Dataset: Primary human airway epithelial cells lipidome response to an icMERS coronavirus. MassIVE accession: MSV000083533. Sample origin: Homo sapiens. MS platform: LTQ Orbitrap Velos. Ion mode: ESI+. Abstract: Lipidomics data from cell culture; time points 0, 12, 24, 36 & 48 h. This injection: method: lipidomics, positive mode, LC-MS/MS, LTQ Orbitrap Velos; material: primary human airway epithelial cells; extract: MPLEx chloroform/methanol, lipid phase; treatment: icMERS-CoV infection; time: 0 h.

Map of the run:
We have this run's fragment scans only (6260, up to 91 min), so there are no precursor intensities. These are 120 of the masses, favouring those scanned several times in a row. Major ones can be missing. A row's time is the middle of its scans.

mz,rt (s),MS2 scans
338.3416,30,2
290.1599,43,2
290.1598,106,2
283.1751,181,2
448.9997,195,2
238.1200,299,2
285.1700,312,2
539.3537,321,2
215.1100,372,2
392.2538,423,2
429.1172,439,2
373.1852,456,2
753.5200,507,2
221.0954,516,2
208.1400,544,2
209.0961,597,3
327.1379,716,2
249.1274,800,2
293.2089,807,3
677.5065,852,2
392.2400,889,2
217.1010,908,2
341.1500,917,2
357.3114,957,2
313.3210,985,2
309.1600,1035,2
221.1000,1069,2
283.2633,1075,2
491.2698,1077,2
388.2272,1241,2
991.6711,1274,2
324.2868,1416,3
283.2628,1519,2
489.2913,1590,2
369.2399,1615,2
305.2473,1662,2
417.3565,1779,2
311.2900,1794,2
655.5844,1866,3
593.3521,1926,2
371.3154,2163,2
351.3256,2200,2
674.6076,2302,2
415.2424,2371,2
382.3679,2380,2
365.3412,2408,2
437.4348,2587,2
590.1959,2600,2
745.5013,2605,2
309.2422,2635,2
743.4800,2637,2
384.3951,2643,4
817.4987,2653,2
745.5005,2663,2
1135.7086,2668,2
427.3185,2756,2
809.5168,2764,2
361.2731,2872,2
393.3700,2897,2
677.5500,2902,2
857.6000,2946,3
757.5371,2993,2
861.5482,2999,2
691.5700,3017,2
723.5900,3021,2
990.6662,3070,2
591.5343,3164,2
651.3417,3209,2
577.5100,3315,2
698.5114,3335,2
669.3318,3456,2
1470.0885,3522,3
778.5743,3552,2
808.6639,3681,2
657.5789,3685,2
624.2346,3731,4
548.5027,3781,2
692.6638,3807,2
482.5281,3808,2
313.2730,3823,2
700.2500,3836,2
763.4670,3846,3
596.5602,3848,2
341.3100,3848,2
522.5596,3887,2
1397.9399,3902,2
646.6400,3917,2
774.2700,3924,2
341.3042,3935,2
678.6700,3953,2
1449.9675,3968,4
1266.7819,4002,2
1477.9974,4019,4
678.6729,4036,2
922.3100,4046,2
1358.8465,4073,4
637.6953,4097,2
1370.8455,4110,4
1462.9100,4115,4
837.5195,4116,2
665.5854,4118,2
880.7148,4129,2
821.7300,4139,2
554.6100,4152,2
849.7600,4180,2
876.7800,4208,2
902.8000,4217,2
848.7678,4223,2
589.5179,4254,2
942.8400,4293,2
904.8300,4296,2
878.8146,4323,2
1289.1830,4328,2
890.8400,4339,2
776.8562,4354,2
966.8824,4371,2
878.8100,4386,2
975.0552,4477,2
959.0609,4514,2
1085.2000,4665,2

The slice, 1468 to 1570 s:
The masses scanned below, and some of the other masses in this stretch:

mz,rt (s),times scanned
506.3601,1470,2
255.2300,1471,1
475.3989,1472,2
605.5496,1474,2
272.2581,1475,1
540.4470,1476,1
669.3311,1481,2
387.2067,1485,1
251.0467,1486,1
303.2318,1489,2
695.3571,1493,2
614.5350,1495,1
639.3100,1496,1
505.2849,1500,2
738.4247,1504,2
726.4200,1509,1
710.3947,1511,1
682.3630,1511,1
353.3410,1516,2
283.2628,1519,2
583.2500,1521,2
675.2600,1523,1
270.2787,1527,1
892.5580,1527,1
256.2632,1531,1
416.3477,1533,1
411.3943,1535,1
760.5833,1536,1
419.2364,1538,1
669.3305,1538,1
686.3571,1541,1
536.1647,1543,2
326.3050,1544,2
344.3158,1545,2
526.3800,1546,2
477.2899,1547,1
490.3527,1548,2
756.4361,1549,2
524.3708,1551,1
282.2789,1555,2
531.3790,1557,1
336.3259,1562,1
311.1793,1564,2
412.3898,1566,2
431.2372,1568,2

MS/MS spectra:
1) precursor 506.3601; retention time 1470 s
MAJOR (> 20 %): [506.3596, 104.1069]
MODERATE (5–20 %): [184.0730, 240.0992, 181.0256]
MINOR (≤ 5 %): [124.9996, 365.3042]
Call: Lipid LPC O-18:2 (C26H52NO6P, [M+H]+); chains and positions are not fixed.
Annotated peaks: m/z 104.1069 C5H14NO+; m/z 124.9996 C2H6O4P+; m/z 181.0256 C5H10O5P+; m/z 184.0730 C5H15NO4P+; m/z 240.0992 C8H19NO5P+; m/z 365.3042 C23H41O3+; m/z 506.3596 precursor

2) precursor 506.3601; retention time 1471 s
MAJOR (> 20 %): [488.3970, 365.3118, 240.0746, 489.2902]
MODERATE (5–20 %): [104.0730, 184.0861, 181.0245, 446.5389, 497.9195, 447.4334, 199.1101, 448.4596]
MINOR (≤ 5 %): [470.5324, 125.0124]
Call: The ion is C26H53NO6P+. A better scan would help confirm this.

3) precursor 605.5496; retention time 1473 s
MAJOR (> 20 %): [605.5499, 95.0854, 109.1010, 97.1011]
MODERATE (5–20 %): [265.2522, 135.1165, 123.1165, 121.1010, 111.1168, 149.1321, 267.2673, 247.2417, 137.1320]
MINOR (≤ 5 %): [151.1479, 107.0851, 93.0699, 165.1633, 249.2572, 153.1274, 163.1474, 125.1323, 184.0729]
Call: Likely formula C39H74O5 ([M+H-H2O]+, ion C39H73O4+). Likely class: Glycerolipids.
Annotated peaks: m/z 93.0699 C7H9+; m/z 95.0854 C7H11+; m/z 97.1011 C7H13+; m/z 107.0851 C8H11+; m/z 109.1010 C8H13+; m/z 111.1168 C8H15+; m/z 121.1010 C9H13+; m/z 123.1165 C9H15+; m/z 125.1323 C9H17+; m/z 135.1165 C10H15+; m/z 137.1320 C10H17+; m/z 149.1321 C11H17+; m/z 151.1479 C11H19+; m/z 153.1274 C10H17O+; m/z 163.1474 C12H19+; m/z 165.1633 C12H21+; m/z 247.2417 C18H31+; m/z 249.2572 C18H33+; m/z 265.2522 C18H33O+; m/z 267.2673 C18H35O+; m/z 605.5499 precursor

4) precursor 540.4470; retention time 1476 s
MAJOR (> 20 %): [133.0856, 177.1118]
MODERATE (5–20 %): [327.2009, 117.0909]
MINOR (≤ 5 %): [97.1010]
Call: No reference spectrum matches. Formula: undetermined.

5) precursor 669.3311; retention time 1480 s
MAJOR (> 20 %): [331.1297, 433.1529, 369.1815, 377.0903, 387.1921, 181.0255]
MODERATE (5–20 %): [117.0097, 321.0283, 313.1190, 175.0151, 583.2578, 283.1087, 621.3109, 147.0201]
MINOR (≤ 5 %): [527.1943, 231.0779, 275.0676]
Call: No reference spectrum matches. Formula candidates: C34H55O9P2+ 0.10.

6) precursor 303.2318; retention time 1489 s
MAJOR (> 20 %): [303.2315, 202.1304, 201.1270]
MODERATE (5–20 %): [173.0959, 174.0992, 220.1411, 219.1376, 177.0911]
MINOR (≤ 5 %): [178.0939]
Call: Ion formula probably C20H31O2+.

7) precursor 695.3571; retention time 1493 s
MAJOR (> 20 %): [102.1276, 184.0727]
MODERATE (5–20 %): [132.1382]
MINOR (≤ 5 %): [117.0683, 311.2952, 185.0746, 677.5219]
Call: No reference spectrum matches. Formula: undetermined. Low-mass fragments fit 132.1382 C7H18NO+, 102.1276 C6H16N+.

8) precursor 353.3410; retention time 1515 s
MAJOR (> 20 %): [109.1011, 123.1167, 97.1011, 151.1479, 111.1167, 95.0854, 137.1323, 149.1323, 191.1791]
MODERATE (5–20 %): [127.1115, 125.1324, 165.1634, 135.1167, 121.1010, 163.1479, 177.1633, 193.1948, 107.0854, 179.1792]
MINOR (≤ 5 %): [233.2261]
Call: Likely formula C23H44O2 ([M+H]+, ion C23H45O2+).
Annotated peaks: m/z 95.0854 C7H11+; m/z 97.1011 C7H13+; m/z 107.0854 C8H11+; m/z 109.1011 C8H13+; m/z 111.1167 C8H15+; m/z 121.1010 C9H13+; m/z 123.1167 C9H15+; m/z 125.1324 C9H17+; m/z 127.1115 C8H15O+; m/z 135.1167 C10H15+; m/z 137.1323 C10H17+; m/z 149.1323 C11H17+; m/z 151.1479 C11H19+; m/z 163.1479 C12H19+; m/z 165.1634 C12H21+; m/z 177.1633 C13H21+; m/z 179.1792 C13H23+; m/z 191.1791 C14H23+; m/z 193.1948 C14H25+

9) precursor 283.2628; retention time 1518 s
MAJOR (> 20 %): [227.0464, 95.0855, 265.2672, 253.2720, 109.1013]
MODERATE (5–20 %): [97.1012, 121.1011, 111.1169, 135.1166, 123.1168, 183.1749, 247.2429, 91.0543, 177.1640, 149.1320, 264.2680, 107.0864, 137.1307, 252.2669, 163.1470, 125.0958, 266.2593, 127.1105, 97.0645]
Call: Likely formula C18H34O2 ([M+H]+, ion C18H35O2+).
Annotated peaks: m/z 91.0543 C7H7+; m/z 95.0855 C7H11+; m/z 97.0645 C6H9O+; m/z 97.1012 C7H13+; m/z 107.0864 C8H11+; m/z 109.1013 C8H13+; m/z 111.1169 C8H15+; m/z 121.1011 C9H13+; m/z 123.1168 C9H15+; m/z 125.0958 C8H13O+; m/z 127.1105 C8H15O+; m/z 135.1166 C10H15+; m/z 149.1320 C11H17+; m/z 183.1749 C12H23O+; m/z 247.2429 C18H31+

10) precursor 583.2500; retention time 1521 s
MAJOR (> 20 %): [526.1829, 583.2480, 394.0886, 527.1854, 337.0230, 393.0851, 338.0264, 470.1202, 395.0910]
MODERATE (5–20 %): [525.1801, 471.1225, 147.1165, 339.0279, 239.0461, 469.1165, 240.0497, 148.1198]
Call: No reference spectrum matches. Formula: undetermined. Neutral losses: C4H8 to 527.1854. Low-mass fragments fit 147.1165 C11H15+.

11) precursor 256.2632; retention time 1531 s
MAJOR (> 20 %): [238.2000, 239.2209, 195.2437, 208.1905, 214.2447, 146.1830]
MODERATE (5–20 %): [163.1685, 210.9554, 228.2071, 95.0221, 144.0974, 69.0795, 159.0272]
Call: Ion formula probably C16H34NO+. Some main peaks are unassigned, so the spectrum may be mixed.

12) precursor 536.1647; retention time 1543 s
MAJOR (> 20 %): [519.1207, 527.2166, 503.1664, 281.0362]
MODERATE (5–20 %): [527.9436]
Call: Likely siloxane background ion. A better scan would help confirm this.

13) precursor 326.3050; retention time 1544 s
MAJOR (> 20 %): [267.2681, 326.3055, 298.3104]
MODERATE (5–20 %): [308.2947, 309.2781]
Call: The ion is C20H40NO2+.
Annotated peaks: m/z 267.2681 C18H35O+; m/z 298.3104 C19H40NO+; m/z 308.2947 C20H38NO+; m/z 309.2781 C20H37O2+; m/z 326.3055 precursor

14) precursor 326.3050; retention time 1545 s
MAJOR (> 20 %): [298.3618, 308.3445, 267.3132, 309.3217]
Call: Ion formula probably C20H40NO2+. Some main peaks are unassigned, so the spectrum may be mixed.

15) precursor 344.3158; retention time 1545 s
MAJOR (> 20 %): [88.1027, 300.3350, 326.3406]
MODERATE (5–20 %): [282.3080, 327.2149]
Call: The ion is C20H42NO3+. Some main peaks are unassigned, so the spectrum may be mixed.

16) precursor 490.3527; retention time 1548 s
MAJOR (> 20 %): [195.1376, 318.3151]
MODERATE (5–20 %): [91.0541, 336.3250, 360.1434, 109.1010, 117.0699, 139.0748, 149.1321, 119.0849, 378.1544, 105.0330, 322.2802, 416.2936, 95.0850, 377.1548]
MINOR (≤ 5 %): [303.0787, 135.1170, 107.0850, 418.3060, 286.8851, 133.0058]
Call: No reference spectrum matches. Formula candidates: C29H48NO5+ 0.65. If C29H48NO5+: fragment formulas: 336.3250 C22H42NO+, 318.3151 C22H40N+, 195.1376 C12H19O2+, 149.1321 C11H17+, 139.0748 C8H11O2+, 135.1170 C10H15+, 119.0849 C9H11+, 117.0699 C9H9+, 109.1010 C8H13+, 107.0850 C8H11+, 105.0330 C7H5O+, 95.0850 C7H11+, 91.0541 C7H7+.

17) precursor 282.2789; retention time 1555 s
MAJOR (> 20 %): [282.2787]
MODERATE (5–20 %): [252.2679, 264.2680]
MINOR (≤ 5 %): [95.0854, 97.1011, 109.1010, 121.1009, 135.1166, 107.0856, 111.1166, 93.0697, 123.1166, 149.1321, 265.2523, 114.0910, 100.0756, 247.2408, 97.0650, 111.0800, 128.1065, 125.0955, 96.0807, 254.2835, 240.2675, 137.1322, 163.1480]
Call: The ion is C18H36NO+.
Annotated peaks: m/z 93.0697 C7H9+; m/z 95.0854 C7H11+; m/z 96.0807 C6H10N+; m/z 97.0650 C6H9O+; m/z 97.1011 C7H13+; m/z 100.0756 C5H10NO+; m/z 107.0856 C8H11+; m/z 109.1010 C8H13+; m/z 111.0800 C7H11O+; m/z 111.1166 C8H15+; m/z 114.0910 C6H12NO+; m/z 121.1009 C9H13+; m/z 123.1166 C9H15+; m/z 125.0955 C8H13O+; m/z 128.1065 C7H14NO+; m/z 135.1166 C10H15+; m/z 137.1322 C10H17+; m/z 149.1321 C11H17+; m/z 240.2675 C16H34N+; m/z 247.2408 C18H31+; m/z 252.2679 C17H34N+; m/z 254.2835 C17H36N+; m/z 264.2680 C18H34N+; m/z 265.2523 C18H33O+; m/z 282.2787 precursor

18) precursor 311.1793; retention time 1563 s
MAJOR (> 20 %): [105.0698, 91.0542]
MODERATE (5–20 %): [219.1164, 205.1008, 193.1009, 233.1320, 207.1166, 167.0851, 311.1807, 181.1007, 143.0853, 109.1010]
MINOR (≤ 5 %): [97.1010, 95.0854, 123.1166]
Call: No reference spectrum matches. Formula candidates: C24H23+ 0.79. If C24H23+: fragments: 233.1320 C18H17+, 219.1164 C17H15+, 207.1166 C16H15+, 205.1008 C16H13+, 193.1009 C15H13+, 181.1007 C14H13+, 167.0851 C13H11+, 143.0853 C11H11+, 123.1166 C9H15+, 109.1010 C8H13+, 105.0698 C8H9+, 97.1010 C7H13+, 95.0854 C7H11+, 91.0542 C7H7+. Neutral losses: C6H6 to 233.1320.

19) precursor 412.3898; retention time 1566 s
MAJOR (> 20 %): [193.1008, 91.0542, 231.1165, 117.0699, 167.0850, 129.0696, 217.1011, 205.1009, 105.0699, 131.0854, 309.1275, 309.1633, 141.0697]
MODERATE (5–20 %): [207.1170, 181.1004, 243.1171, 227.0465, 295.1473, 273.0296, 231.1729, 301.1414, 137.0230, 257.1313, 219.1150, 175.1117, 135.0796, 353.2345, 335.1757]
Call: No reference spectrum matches. Formula: undetermined. Low-mass fragments fit 141.0697 C11H9+, 131.0854 C10H11+, 129.0696 C10H9+, 117.0699 C9H9+, 105.0699 C8H9+, 91.0542 C7H7+. Often a marker: 91.0542 (benzyl or tropylium); isomers are possible.

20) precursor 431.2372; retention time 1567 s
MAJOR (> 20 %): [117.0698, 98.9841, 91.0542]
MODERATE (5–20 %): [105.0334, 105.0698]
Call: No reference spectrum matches. Formula: undetermined. Low-mass fragments fit 117.0698 C9H9+, 105.0698 C8H9+, 91.0542 C7H7+. Often a marker: 91.0542 (benzyl or tropylium); isomers are possible.

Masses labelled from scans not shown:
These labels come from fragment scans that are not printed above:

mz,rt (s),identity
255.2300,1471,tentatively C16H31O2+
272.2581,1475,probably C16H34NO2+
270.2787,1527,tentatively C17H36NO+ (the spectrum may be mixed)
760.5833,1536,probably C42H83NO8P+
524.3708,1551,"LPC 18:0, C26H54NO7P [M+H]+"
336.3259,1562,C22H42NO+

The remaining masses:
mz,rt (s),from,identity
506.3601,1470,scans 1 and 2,"LPC O-18:2, C26H52NO6P [M+H]+"
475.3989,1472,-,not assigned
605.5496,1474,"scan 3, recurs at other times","probably C39H74O5 [M+H-H2O]+ (perhaps background, or a peak's tail)"
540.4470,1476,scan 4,not assigned
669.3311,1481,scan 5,not assigned
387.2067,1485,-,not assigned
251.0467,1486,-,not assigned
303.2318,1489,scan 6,tentatively C20H31O2+
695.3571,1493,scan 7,not assigned
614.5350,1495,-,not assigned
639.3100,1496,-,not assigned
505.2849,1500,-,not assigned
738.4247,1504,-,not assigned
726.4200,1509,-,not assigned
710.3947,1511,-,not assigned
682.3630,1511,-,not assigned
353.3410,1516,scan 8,probably C23H44O2 [M+H]+
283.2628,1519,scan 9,probably C18H34O2 [M+H]+
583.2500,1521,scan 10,not assigned
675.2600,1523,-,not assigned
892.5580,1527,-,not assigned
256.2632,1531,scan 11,tentatively C16H34NO+ (the spectrum may be mixed)
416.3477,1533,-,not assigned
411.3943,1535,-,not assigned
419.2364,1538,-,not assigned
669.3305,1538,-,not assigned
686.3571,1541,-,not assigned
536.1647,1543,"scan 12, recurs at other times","probably a siloxane background ion (perhaps background, or a peak's tail)"
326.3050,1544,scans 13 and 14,C20H40NO2+
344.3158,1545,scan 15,probably C20H42NO3+ (the spectrum may be mixed)
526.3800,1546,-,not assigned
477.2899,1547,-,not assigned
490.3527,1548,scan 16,not assigned
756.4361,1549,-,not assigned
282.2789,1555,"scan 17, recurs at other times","C18H36NO+ (perhaps background, or a peak's tail)"
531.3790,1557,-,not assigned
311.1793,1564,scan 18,not assigned
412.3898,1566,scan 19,not assigned
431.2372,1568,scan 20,not assigned